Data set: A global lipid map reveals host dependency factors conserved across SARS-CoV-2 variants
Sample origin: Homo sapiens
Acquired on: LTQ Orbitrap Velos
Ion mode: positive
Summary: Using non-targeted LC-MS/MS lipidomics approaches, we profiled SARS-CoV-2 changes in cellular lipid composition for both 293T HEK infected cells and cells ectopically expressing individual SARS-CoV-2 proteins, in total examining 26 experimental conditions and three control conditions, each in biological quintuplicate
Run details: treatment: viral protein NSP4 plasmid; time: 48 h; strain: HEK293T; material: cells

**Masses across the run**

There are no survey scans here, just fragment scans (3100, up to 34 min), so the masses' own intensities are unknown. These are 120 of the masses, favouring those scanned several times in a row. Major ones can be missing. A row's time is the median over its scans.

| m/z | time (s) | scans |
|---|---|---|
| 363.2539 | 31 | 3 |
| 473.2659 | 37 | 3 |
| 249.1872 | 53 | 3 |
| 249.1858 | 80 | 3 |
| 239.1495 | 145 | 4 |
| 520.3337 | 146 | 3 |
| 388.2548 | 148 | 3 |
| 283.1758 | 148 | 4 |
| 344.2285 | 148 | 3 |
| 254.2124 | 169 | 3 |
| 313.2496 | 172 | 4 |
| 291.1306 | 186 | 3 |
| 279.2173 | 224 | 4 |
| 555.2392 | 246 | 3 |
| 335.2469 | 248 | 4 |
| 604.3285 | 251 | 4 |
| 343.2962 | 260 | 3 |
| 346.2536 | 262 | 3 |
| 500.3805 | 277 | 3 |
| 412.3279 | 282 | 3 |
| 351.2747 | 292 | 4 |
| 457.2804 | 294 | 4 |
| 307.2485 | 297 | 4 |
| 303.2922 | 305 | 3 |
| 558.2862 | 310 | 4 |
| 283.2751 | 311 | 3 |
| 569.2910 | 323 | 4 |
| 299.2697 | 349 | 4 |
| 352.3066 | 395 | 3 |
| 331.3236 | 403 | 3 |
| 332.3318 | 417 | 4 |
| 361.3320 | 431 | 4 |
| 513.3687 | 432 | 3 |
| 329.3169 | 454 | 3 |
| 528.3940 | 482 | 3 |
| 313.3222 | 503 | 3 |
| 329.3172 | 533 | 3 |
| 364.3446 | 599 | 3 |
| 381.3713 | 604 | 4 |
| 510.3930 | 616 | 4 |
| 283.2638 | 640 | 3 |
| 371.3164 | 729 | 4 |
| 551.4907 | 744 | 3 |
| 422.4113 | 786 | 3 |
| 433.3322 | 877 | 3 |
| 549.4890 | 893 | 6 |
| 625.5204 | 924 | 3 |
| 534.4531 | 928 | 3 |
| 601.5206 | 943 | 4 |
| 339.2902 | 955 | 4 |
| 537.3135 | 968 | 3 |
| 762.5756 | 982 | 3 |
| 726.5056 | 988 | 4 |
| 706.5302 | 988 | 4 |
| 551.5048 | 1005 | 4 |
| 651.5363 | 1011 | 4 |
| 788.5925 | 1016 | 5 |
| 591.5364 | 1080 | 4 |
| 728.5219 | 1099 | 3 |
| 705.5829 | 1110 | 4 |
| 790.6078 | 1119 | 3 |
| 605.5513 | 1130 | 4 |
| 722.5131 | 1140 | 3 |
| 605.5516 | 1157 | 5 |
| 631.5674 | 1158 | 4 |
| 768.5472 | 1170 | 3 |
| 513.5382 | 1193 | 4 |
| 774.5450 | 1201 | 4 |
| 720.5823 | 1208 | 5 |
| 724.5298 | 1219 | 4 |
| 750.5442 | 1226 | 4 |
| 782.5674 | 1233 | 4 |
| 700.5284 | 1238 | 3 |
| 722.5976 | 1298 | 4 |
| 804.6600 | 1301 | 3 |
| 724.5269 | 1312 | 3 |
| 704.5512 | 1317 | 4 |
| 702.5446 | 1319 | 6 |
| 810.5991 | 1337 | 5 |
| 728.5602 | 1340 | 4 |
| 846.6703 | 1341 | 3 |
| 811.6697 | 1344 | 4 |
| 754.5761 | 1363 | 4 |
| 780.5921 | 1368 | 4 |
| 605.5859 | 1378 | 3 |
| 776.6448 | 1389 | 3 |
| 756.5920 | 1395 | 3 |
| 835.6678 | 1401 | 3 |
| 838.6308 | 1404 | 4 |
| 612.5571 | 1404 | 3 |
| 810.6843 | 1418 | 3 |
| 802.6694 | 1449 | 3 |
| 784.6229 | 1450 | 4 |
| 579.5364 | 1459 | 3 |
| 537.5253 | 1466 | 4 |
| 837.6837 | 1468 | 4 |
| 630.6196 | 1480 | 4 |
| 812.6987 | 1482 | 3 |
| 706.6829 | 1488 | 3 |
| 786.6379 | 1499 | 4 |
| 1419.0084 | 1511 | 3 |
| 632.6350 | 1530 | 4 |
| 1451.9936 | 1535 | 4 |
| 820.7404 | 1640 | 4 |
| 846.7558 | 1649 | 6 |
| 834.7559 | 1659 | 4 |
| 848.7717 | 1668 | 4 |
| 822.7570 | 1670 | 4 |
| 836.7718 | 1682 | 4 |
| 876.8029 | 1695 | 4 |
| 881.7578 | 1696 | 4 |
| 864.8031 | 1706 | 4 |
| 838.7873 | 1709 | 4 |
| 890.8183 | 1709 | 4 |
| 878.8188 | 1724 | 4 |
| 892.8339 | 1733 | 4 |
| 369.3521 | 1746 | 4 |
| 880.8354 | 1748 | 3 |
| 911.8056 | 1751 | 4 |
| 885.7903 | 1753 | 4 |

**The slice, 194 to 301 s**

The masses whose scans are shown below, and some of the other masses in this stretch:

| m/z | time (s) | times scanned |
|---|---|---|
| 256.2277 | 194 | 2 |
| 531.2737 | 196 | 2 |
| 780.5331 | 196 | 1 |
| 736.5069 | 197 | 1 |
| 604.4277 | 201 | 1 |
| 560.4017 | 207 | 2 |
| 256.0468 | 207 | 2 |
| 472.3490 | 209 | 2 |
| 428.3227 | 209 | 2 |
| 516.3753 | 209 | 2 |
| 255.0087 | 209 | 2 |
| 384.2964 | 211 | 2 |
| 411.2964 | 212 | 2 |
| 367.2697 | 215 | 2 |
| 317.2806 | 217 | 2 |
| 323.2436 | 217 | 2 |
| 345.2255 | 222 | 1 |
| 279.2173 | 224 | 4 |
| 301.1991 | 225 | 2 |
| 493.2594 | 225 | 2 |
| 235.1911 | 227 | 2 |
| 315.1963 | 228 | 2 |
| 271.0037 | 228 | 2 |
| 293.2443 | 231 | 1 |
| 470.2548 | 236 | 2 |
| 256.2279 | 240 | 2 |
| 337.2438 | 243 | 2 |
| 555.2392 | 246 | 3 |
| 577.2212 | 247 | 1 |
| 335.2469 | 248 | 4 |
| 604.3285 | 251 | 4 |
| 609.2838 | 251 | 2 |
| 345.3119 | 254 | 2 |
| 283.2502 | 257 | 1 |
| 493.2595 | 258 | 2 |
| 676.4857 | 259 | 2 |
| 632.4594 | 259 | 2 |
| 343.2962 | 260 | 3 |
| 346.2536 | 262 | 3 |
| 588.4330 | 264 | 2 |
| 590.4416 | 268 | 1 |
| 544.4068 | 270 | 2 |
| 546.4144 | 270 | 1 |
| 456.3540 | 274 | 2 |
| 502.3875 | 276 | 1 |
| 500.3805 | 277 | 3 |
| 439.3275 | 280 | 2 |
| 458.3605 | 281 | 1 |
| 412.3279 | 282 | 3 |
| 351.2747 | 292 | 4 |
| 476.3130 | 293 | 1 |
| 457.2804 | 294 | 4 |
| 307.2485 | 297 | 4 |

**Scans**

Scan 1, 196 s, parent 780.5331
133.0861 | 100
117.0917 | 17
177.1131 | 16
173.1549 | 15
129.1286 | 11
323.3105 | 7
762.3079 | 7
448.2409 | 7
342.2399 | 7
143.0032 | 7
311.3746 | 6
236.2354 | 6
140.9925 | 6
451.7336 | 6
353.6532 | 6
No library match. No formula scored well. By mass alone: 133.0861 C6H13O3+, 117.0917 C6H13O2+.

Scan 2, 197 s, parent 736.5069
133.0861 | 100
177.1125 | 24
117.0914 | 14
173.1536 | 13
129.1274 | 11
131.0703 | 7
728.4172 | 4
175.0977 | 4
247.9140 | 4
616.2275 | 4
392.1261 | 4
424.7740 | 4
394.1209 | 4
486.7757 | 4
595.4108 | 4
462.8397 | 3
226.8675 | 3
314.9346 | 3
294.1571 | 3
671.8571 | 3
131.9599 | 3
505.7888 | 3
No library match. No formula scored well. By mass alone: 133.0861 C6H13O3+, 131.0703 C6H11O3+, 129.1274 C8H17O+, 117.0914 C6H13O2+.

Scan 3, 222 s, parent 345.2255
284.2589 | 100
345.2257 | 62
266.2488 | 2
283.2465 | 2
The ion is C16H34NaO6+. This ion alone may not settle the call.

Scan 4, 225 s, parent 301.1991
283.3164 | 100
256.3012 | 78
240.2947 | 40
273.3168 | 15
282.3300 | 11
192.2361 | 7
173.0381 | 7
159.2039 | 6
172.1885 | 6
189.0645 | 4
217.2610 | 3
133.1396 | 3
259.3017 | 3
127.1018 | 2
The ion is C14H30NaO5+. This ion alone may not settle the call. Much of the strong signal is not assigned to this ion.

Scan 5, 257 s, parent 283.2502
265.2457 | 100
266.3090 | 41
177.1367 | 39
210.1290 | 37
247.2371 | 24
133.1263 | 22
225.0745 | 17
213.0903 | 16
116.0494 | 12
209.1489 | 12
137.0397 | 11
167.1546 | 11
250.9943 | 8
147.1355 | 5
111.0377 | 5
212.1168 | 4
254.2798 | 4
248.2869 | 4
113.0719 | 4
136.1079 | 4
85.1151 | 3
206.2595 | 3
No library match. No formula scored well. By mass alone: 167.1546 C10H19N2+.

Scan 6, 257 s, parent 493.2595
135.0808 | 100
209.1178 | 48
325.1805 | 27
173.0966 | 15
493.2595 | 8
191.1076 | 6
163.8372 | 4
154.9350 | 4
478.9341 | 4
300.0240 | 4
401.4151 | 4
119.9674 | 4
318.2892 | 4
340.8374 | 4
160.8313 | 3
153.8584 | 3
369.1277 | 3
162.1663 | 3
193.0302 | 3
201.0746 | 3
C30H37O6+; most likely C30H36O6 as [M+H]+. No structure assigned.
Annotated peaks:
- 135.0808 C9H11O+
- 173.0966 C12H13O+
- 191.1076 C12H15O2+
- 209.1178 C12H17O3+
- 325.1805 C21H25O3+
- 493.2595 C30H37O6+ (precursor)
Chance of each structure for C30H36O6 [M+H]+:
- C=C(C)c1ccc(OCC(O)COc2ccc(C(C)(C)c3ccc(OCC(O)CO)cc3)cc2)cc1 (in silico), p=0.18
- not listed, p=0.82

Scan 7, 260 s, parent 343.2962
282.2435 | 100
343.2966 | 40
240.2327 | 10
The ion is C19H39N2O3+.
Annotated peaks:
- 240.2327 C15H30NO+
- 282.2435 C17H32NO2+ (C2H7NO lost)
- 343.2966 C19H39N2O3+ (precursor)

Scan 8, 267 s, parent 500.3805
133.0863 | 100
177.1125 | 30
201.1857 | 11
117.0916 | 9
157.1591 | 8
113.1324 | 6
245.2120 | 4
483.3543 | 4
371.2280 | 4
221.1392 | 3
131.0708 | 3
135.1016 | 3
C24H54NO9+; most likely C24H50O9 as [M+NH4]+. No structure assigned.
Annotated peaks:
- 113.1324 C8H17+
- 117.0916 C6H13O2+
- 133.0863 C6H13O3+
- 157.1591 C10H21O+
- 177.1125 C8H17O4+
- 201.1857 C12H25O2+
- 245.2120 C14H29O3+
- 371.2280 C16H35O9+
- 483.3543 C24H51O9+ (NH3 lost)
Chance of each structure for C24H50O9 [M+NH4]+:
- CCCCCCCCOCCOCCOCCOCCOCCOCCOCCOCCO, p=0.47
- CCCCC(CC)COCCOCCOCCOCCOCCOCCOCCOCCO, p=0.09
- not listed, p=0.44

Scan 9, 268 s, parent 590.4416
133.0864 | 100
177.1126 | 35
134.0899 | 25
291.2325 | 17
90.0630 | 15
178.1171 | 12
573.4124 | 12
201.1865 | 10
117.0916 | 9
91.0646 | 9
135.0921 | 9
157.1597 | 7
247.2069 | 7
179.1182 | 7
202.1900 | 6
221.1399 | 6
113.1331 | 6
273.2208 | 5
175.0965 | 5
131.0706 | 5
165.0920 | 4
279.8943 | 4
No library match. No formula scored well. By mass alone: 133.0864 C6H13O3+, 117.0916 C6H13O2+, 113.1331 C8H17+.

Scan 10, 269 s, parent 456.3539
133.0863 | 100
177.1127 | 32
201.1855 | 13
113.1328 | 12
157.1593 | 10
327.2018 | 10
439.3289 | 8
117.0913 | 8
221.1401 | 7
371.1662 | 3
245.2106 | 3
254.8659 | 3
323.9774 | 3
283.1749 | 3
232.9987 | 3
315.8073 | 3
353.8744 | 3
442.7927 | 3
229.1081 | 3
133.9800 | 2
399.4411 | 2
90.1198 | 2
C22H50NO8+; most likely C22H46O8 as [M+NH4]+. No structure assigned.
Annotated peaks:
- 113.1328 C8H17+
- 117.0913 C6H13O2+
- 133.0863 C6H13O3+
- 157.1593 C10H21O+
- 177.1127 C8H17O4+
- 201.1855 C12H25O2+
- 327.2018 C14H31O8+
- 439.3289 C22H47O8+ (NH3 lost)

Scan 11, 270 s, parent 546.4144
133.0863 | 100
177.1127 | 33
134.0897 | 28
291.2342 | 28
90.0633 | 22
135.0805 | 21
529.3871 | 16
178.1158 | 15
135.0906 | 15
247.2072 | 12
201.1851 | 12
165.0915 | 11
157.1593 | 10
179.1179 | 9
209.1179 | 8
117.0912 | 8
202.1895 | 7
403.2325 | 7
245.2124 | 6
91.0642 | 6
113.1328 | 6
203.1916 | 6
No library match. No formula scored well. Losses from the precursor: NH3 to 529.3871. By mass alone: 165.0915 C10H13O2+, 157.1593 C10H21O+, 135.0805 C9H11O+, 133.0863 C6H13O3+, 117.0912 C6H13O2+, 113.1328 C8H17+.

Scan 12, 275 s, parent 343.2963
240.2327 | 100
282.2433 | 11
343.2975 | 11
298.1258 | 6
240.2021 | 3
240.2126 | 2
The ion is C19H39N2O3+. Likely class: Carboxylic acids and derivatives.
Annotated peaks:
- 240.2327 C15H30NO+
- 282.2433 C17H32NO2+ (C2H7NO lost)
- 343.2975 C19H39N2O3+ (precursor)

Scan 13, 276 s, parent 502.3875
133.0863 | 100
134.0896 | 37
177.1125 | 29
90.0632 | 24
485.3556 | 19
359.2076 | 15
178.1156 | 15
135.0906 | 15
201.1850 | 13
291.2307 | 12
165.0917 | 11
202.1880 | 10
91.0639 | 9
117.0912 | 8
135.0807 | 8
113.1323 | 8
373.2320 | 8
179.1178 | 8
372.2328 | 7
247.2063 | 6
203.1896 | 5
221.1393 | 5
C24H54NO9+; most likely C24H50O9 as [M+NH4]+. No structure assigned. The selected precursor is its M+2 isotope peak.

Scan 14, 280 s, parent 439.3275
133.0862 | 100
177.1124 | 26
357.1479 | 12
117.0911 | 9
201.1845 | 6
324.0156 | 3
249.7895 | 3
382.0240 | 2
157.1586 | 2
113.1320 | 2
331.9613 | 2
C22H47O8+; most likely C22H46O8 as [M+H]+. No structure assigned.
Annotated peaks:
- 117.0911 C6H13O2+
- 133.0862 C6H13O3+
- 177.1124 C8H17O4+
- 201.1845 C12H25O2+
Chance of each structure for C22H46O8 [M+H]+:
- CCCCCCCCOCCOCCOCCOCCOCCOCCOCCO, p=0.39
- CCCCC(CC)COCCOCCOCCOCCOCCOCCOCCO, p=0.08
- not listed, p=0.53

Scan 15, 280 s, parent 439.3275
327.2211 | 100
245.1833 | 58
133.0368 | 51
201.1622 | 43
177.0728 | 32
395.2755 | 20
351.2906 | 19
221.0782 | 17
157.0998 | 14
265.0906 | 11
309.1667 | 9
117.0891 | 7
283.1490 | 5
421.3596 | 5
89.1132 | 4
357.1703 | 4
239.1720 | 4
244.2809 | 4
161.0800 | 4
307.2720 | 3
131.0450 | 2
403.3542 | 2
The ion is C22H47O8+. This scan alone may not settle the call. Much of the strong signal is not assigned to this ion.

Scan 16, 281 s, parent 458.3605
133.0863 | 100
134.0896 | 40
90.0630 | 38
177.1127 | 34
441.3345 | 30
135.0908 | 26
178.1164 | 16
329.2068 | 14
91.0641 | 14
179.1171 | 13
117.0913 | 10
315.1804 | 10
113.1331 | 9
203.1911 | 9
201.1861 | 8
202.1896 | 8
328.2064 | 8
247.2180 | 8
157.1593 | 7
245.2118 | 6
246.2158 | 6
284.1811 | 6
Ion formula probably C22H50NO8+. The selected precursor is its M+2 isotope peak.

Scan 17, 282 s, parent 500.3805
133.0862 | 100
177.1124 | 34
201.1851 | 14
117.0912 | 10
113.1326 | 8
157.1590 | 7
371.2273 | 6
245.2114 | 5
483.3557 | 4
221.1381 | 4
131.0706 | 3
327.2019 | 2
C24H54NO9+; most likely C24H50O9 as [M+NH4]+. No structure assigned. Likely class: Organooxygen compounds.
Annotated peaks:
- 113.1326 C8H17+
- 117.0912 C6H13O2+
- 133.0862 C6H13O3+
- 157.1590 C10H21O+
- 177.1124 C8H17O4+
- 201.1851 C12H25O2+
- 221.1381 C10H21O5+
- 245.2114 C14H29O3+
- 371.2273 C16H35O9+
- 483.3557 C24H51O9+ (NH3 lost)
Chance of each structure for C24H50O9 [M+NH4]+:
- CCCCCCCCOCCOCCOCCOCCOCCOCCOCCOCCO, p=0.47
- CCCCC(CC)COCCOCCOCCOCCOCCOCCOCCOCCO, p=0.09
- not listed, p=0.44

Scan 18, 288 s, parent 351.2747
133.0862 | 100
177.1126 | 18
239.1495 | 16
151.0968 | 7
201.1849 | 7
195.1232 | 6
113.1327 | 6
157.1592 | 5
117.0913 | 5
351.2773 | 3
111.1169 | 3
The ion is C18H39O6+. Likely class: Organooxygen compounds.
Annotated peaks:
- 113.1327 C8H17+
- 117.0913 C6H13O2+
- 133.0862 C6H13O3+
- 151.0968 C6H15O4+
- 157.1592 C10H21O+
- 177.1126 C8H17O4+
- 195.1232 C8H19O5+
- 201.1849 C12H25O2+
- 239.1495 C10H23O6+
- 351.2773 C18H39O6+ (precursor)

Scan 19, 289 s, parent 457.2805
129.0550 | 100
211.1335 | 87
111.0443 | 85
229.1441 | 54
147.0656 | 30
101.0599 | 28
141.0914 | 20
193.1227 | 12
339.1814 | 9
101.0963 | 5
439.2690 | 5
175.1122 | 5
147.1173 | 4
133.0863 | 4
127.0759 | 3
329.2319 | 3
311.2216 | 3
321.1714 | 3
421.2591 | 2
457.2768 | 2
Ion formula probably C24H41O8+.
Annotated peaks:
- 101.0599 C5H9O2+
- 101.0963 C6H13O+
- 111.0443 C6H7O2+
- 129.0550 C6H9O3+
- 141.0914 C8H13O2+
- 147.0656 C6H11O4+
- 147.1173 C11H15+
- 175.1122 C12H15O+
- 193.1227 C12H17O2+
- 211.1335 C12H19O3+
- 229.1441 C12H21O4+
- 339.1814 C18H27O6+
- 439.2690 C24H39O7+ (H2O lost)
- 457.2768 C24H41O8+ (precursor)

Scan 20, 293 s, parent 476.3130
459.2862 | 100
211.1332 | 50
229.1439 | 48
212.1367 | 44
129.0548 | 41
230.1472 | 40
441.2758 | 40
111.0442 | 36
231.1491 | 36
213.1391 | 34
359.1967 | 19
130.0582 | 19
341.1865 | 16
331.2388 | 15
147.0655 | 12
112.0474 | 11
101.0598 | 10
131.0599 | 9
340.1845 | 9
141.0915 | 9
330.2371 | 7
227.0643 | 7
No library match. Tentative formulas, best first: C26H42N3O5+, score 0.84; C22H48NNaO6P+, score 0.15. Under C26H42N3O5+: fragments: 459.2862 C26H39N2O5+, 441.2758 C26H37N2O4+, 359.1967 C20H27N2O4+, 331.2388 C20H31N2O2+, 231.1491 C14H19N2O+, 229.1439 C12H21O4+, 213.1391 C14H17N2+, 211.1332 C12H19O3+, 147.0655 C6H11O4+, 141.0915 C8H13O2+, 129.0548 C6H9O3+, 111.0442 C6H7O2+, 101.0598 C5H9O2+. Losses from the precursor: NH3 to 459.2862, H2O + NH3 to 441.2758.

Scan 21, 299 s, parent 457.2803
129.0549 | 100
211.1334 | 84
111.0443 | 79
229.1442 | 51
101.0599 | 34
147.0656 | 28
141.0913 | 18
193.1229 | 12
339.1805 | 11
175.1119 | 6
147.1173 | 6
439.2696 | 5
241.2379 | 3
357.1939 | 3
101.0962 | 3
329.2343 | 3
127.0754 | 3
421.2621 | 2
Ion formula probably C24H41O8+.
Annotated peaks:
- 101.0599 C5H9O2+
- 111.0443 C6H7O2+
- 129.0549 C6H9O3+
- 141.0913 C8H13O2+
- 147.0656 C6H11O4+
- 147.1173 C11H15+
- 175.1119 C12H15O+
- 193.1229 C12H17O2+
- 211.1334 C12H19O3+
- 229.1442 C12H21O4+
- 339.1805 C18H27O6+
- 439.2696 C24H39O7+ (H2O lost)

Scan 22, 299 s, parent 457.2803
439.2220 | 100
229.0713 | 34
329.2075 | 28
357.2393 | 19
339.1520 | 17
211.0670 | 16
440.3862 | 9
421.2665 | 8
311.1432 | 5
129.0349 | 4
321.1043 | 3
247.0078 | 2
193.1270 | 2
Ion formula probably C24H41O8+. This scan alone may not settle the call. Much of the strong signal is not assigned to this ion.

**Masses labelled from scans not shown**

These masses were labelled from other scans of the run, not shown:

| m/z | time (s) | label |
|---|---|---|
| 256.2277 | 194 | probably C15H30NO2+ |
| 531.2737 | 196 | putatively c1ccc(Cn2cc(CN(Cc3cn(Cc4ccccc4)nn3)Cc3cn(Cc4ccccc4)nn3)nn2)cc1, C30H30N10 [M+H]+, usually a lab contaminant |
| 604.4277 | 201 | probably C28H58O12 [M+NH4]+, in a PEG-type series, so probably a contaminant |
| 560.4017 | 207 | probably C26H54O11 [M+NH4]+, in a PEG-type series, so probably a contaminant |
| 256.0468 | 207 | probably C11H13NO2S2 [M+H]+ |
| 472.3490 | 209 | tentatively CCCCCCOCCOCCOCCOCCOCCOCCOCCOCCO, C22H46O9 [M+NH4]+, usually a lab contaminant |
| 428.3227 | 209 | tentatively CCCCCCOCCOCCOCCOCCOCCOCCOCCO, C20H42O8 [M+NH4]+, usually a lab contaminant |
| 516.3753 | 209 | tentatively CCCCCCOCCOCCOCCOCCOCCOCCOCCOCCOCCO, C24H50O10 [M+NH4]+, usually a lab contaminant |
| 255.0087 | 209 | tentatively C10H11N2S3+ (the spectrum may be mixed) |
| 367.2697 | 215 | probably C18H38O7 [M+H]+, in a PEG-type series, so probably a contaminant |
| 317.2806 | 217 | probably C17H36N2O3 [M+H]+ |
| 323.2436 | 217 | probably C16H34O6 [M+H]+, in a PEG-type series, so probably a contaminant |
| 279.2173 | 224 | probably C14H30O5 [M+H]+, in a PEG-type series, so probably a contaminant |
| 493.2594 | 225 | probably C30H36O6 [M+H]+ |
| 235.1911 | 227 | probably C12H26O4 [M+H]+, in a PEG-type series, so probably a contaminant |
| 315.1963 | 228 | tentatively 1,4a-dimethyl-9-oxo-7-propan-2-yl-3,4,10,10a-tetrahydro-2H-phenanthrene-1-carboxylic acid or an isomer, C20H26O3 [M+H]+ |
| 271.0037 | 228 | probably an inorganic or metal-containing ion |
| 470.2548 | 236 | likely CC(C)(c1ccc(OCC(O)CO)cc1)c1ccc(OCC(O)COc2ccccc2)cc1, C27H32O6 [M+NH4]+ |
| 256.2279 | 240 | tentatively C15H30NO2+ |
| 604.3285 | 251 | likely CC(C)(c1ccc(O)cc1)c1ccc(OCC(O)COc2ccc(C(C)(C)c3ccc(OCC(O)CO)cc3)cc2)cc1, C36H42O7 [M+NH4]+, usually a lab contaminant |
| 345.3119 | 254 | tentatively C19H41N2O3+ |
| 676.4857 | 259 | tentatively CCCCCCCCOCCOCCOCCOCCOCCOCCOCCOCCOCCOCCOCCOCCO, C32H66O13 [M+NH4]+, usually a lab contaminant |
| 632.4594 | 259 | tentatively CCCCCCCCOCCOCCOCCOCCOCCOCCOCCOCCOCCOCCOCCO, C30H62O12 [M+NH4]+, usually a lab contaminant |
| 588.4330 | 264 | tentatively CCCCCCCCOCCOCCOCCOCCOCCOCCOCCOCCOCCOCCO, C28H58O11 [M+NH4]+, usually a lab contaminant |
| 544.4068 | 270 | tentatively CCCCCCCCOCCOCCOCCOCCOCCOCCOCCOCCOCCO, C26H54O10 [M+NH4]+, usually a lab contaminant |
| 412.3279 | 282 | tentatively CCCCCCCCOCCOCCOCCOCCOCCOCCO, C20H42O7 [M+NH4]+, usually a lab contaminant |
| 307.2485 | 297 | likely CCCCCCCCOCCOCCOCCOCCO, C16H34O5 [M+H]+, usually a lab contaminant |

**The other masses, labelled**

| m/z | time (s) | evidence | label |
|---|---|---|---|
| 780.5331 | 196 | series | likely a PEG-type polymer or detergent, one of a series 44.026 Da apart in neutral mass |
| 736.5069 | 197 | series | likely a PEG-type polymer or detergent, one of a series 44.026 Da apart in neutral mass |
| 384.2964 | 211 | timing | probably [M+NH4]+ of the molecule that gives 367.2697 (C18H38O7), in a PEG-type series, so probably a contaminant |
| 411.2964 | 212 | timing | probably [M+H]+ of the molecule that gives 428.3227 (tentatively CCCCCCOCCOCCOCCOCCOCCOCCOCCO), usually a lab contaminant |
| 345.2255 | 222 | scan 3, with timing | probably [M+Na]+ of the molecule that gives 323.2436 (C16H34O6), in a PEG-type series, so probably a contaminant |
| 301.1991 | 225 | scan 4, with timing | probably [M+Na]+ of the molecule that gives 279.2173 (C14H30O5), in a PEG-type series, so probably a contaminant |
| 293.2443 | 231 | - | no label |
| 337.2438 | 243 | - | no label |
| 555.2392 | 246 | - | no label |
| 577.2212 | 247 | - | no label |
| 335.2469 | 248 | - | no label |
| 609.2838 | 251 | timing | probably [M+Na]+ of the molecule that gives 604.3285 (C36H42O7), usually a lab contaminant |
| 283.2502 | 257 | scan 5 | no label |
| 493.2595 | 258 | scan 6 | probably C30H36O6 [M+H]+ |
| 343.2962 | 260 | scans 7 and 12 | C19H39N2O3+ |
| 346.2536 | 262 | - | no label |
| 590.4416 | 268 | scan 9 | no label |
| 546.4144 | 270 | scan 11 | no label |
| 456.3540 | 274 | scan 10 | probably C22H46O8 [M+NH4]+, in a PEG-type series, so probably a contaminant |
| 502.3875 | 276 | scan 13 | perhaps an isotope peak of C24H54NO9+ |
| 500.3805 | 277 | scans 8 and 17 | probably C24H50O9 [M+NH4]+, in a PEG-type series, so probably a contaminant |
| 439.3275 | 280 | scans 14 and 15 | probably C22H46O8 [M+H]+, in a PEG-type series, so probably a contaminant |
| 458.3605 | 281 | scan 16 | perhaps an isotope peak of C22H50NO8+ |
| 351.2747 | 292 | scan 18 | C18H39O6+, in a PEG-type series, so probably a contaminant |
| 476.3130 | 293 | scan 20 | no label |
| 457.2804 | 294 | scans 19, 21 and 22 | tentatively C24H41O8+ |

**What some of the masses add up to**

- At 209 s, 2 masses probably come from one molecule, tentatively CCCCCCOCCOCCOCCOCCOCCOCCOCCO (C20H42O8), usually a lab contaminant: 428.3227 [M+NH4]+ and 411.2964 [M+H]+.
- At 215 s, 2 masses probably come from one molecule, C18H38O7, in a PEG-type series, so probably a contaminant: 367.2697 [M+H]+ and 384.2964 [M+NH4]+.
- At 217 s, 2 masses probably come from one molecule, C16H34O6, in a PEG-type series, so probably a contaminant: 323.2436 [M+H]+ and 345.2255 [M+Na]+.
- At 224 s, 2 masses probably come from one molecule, C14H30O5, in a PEG-type series, so probably a contaminant: 279.2173 [M+H]+ and 301.1991 [M+Na]+.
- At 251 s, 2 masses probably come from one molecule, likely CC(C)(c1ccc(O)cc1)c1ccc(OCC(O)COc2ccc(C(C)(C)c3ccc(OCC(O)CO)cc3)cc2)cc1 (C36H42O7), usually a lab contaminant: 604.3285 [M+NH4]+ and 609.2838 [M+Na]+.